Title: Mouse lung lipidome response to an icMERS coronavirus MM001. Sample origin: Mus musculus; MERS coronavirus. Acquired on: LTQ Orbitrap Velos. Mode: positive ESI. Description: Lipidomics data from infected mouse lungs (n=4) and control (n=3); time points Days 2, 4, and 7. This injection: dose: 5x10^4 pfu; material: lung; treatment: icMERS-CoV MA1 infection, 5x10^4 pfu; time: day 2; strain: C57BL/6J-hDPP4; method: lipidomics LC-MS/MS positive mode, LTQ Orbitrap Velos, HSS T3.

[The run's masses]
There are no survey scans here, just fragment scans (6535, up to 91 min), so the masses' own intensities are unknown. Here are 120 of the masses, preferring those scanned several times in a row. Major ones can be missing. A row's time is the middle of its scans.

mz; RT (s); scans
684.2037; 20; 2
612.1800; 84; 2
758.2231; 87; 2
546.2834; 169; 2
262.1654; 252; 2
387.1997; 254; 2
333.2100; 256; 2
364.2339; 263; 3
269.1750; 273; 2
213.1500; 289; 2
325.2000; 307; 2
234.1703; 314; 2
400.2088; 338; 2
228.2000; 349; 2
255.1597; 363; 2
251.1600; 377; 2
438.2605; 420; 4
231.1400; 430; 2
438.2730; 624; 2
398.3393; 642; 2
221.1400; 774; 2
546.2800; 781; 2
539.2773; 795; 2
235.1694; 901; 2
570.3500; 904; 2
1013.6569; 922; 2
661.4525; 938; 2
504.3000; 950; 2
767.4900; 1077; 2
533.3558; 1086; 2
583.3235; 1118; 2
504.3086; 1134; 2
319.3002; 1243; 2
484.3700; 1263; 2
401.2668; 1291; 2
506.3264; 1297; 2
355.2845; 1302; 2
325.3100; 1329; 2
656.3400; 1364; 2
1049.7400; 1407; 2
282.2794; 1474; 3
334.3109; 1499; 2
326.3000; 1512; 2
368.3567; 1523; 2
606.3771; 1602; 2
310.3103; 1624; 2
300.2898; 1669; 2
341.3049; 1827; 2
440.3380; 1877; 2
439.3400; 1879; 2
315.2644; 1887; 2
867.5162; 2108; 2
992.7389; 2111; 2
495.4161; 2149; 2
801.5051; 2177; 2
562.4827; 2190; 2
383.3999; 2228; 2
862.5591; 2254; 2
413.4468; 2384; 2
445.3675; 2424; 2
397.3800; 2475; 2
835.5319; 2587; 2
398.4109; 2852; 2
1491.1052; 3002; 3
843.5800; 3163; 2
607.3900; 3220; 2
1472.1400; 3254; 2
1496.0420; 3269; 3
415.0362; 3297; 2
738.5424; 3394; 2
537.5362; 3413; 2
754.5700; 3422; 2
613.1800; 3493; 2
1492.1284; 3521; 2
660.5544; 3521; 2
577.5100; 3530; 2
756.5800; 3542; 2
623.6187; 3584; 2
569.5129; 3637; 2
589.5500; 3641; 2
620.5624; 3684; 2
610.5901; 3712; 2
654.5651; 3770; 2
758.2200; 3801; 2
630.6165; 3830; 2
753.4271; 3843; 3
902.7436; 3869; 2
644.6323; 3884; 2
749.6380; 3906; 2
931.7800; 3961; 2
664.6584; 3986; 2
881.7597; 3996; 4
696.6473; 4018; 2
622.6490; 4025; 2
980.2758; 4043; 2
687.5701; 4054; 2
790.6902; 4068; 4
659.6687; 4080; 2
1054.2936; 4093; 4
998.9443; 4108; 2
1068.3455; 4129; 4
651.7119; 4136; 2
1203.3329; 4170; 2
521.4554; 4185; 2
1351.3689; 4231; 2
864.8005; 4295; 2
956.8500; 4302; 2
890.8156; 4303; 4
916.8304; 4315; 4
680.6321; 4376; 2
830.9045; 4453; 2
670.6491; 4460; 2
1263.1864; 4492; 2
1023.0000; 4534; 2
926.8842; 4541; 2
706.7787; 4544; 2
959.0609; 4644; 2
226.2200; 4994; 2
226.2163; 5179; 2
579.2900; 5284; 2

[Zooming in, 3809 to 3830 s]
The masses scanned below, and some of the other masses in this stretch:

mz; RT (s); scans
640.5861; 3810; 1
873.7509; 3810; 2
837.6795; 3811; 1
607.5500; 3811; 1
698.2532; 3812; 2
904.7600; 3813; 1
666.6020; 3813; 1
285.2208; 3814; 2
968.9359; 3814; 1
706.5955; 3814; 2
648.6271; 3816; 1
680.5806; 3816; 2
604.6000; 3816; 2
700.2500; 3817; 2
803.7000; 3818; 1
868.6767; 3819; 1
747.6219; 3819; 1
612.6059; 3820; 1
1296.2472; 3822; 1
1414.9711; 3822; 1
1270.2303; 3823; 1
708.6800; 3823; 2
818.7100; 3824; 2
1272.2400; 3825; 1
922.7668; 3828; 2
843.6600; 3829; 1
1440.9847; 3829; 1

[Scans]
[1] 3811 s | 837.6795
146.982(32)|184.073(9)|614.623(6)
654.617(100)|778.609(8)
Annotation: Likely formula C47H95N2O6P ([M+Na]+, ion C47H95N2NaO6P+). Confidence 0.95. Likely class: Sphingolipids.
Peak formulas, by exact mass:
  778.609 C44H86NNaO6P+ (C3H9N lost)
  146.982 C2H5NaO4P+

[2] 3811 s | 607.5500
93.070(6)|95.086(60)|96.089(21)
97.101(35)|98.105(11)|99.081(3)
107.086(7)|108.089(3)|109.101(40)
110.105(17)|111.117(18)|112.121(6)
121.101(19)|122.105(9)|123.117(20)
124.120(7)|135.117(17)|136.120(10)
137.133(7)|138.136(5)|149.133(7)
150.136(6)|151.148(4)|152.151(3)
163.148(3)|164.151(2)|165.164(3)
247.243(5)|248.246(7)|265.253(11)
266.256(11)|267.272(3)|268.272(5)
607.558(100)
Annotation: Fragments with one fitting formula: 165.164 C12H21+, 163.148 C12H19+, 151.148 C11H19+, 149.133 C11H17+, 137.133 C10H17+, 135.117 C10H15+, 123.117 C9H15+, 121.101 C9H13+, 111.117 C8H15+, 109.101 C8H13+, 107.086 C8H11+, 97.101 C7H13+, 95.086 C7H11+, 93.070 C7H9+.

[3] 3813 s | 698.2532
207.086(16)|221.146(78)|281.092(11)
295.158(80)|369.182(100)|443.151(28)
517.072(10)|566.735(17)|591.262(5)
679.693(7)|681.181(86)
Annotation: Reads as siloxane background ion. This scan alone may not settle the call. Confidence 0.93.

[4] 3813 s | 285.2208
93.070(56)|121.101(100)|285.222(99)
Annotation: Ion formula C20H29O+; adduct and structure open. Confidence 0.99. Likely class: Prenol lipids.
Peak formulas, by exact mass:
  285.222 C20H29O+ (precursor)
  121.101 C9H13+
  93.070 C7H9+

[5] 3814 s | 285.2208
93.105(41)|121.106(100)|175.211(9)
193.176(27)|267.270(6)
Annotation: Ion formula C20H29O+; adduct and structure open. This scan alone may not settle the call. Some main peaks are unassigned, so the spectrum may be mixed.

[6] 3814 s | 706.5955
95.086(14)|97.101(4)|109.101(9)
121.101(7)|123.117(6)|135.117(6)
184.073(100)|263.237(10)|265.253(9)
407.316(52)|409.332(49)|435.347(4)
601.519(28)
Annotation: [M+NH4]+ of TG 40:3, C43H76O6 (rule-based lipid annotation).
Peak formulas, by exact mass:
  601.519 C39H69O4+
  435.347 C27H47O4+
  409.332 C25H45O4+
  407.316 C25H43O4+
  265.253 C18H33O+
  263.237 C18H31O+
  135.117 C10H15+
  123.117 C9H15+
  121.101 C9H13+
  109.101 C8H13+
  97.101 C7H13+
  95.086 C7H11+

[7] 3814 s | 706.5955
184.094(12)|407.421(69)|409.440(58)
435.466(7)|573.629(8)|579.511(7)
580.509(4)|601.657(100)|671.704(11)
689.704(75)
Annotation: Ion formula C43H80NO6+; adduct and structure open. This scan alone may not settle the call. Some main peaks are unassigned, so the spectrum may be mixed.

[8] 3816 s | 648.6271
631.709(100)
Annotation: Ion formula C42H82NO3+; adduct and structure open. This scan alone may not settle the call. Some main peaks are unassigned, so the spectrum may be mixed.

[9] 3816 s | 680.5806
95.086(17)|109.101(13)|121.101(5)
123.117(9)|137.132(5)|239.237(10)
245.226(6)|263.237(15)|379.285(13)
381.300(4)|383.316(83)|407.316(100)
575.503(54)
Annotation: Likely formula C41H74O6 ([M+NH4]+, ion C41H78NO6+). Confidence 0.96. Likely class: Glycerolipids.
Peak formulas, by exact mass:
  575.503 C37H67O4+
  407.316 C25H43O4+
  383.316 C23H43O4+
  381.300 C23H41O4+
  379.285 C23H39O4+
  263.237 C18H31O+
  245.226 C18H29+
  239.237 C16H31O+
  137.132 C10H17+
  123.117 C9H15+
  121.101 C9H13+
  109.101 C8H13+
  95.086 C7H11+

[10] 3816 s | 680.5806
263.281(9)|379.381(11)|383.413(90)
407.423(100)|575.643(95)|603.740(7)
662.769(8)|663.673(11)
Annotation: Ion formula C41H78NO6+; adduct and structure open. Confidence 0.98. Likely class: Glycerolipids. This scan alone may not settle the call.
Peak formulas, by exact mass:
  407.423 C28H55O+

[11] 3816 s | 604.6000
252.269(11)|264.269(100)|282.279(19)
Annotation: [M+H-H2O]+ of Cer 18:1;O2/22:0, C40H79NO3 (rule-based lipid annotation).
Peak formulas, by exact mass:
  282.279 C18H36NO+
  264.269 C18H34N+
  252.269 C17H34N+

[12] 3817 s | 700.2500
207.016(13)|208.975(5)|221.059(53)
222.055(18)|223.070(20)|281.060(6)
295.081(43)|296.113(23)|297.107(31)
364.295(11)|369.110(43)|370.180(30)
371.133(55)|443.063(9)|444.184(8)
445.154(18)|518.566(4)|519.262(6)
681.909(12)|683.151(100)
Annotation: Reads as siloxane background ion. This scan alone may not settle the call. Confidence 0.93.

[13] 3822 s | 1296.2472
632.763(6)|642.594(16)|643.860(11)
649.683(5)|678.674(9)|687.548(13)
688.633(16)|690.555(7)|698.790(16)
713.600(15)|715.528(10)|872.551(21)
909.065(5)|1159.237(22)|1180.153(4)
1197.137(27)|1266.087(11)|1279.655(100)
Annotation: Tentative composition C84H163N2O6+. Another ion of the same compound would help confirm this. Some main peaks are unassigned, so the spectrum may be mixed.

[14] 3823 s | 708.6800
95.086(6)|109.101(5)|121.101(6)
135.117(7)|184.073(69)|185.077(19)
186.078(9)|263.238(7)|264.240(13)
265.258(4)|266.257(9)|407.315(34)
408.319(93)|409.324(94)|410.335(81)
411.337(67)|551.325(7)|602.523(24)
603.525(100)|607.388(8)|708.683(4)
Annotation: Fragments with one fitting formula: 135.117 C10H15+, 109.101 C8H13+, 95.086 C7H11+.

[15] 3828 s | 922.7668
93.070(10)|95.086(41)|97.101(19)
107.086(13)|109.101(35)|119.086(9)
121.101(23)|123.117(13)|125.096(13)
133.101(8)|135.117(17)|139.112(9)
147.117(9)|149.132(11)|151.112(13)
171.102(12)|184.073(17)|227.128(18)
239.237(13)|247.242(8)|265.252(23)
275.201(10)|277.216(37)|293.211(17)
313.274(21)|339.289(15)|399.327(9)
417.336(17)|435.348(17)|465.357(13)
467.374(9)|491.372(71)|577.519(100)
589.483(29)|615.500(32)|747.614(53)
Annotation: Fragments with one fitting formula: 149.132 C11H17+, 147.117 C11H15+, 135.117 C10H15+, 133.101 C10H13+, 123.117 C9H15+, 121.101 C9H13+, 119.086 C9H11+, 109.101 C8H13+, 107.086 C8H11+, 97.101 C7H13+, 95.086 C7H11+, 93.070 C7H9+.

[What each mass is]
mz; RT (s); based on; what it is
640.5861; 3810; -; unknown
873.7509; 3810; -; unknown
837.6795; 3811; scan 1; probably C47H95N2O6P [M+Na]+
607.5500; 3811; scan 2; unknown
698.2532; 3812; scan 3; probably a siloxane background ion
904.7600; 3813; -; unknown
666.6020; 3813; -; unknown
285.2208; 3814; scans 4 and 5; C20H29O+
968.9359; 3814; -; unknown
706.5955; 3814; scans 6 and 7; TG 40:3, C43H76O6 [M+NH4]+
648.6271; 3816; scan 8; probably C42H82NO3+ (the spectrum may be mixed)
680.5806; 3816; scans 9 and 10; probably C41H74O6 [M+NH4]+
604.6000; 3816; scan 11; Cer 18:1;O2/22:0, C40H79NO3 [M+H-H2O]+
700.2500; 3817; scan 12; probably a siloxane background ion
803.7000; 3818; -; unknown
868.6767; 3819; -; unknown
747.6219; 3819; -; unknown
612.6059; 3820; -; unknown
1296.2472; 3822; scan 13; tentatively C84H163N2O6+ (the spectrum may be mixed)
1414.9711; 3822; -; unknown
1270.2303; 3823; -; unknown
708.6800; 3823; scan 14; unknown
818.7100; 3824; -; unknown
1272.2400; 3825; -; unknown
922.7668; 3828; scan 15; unknown
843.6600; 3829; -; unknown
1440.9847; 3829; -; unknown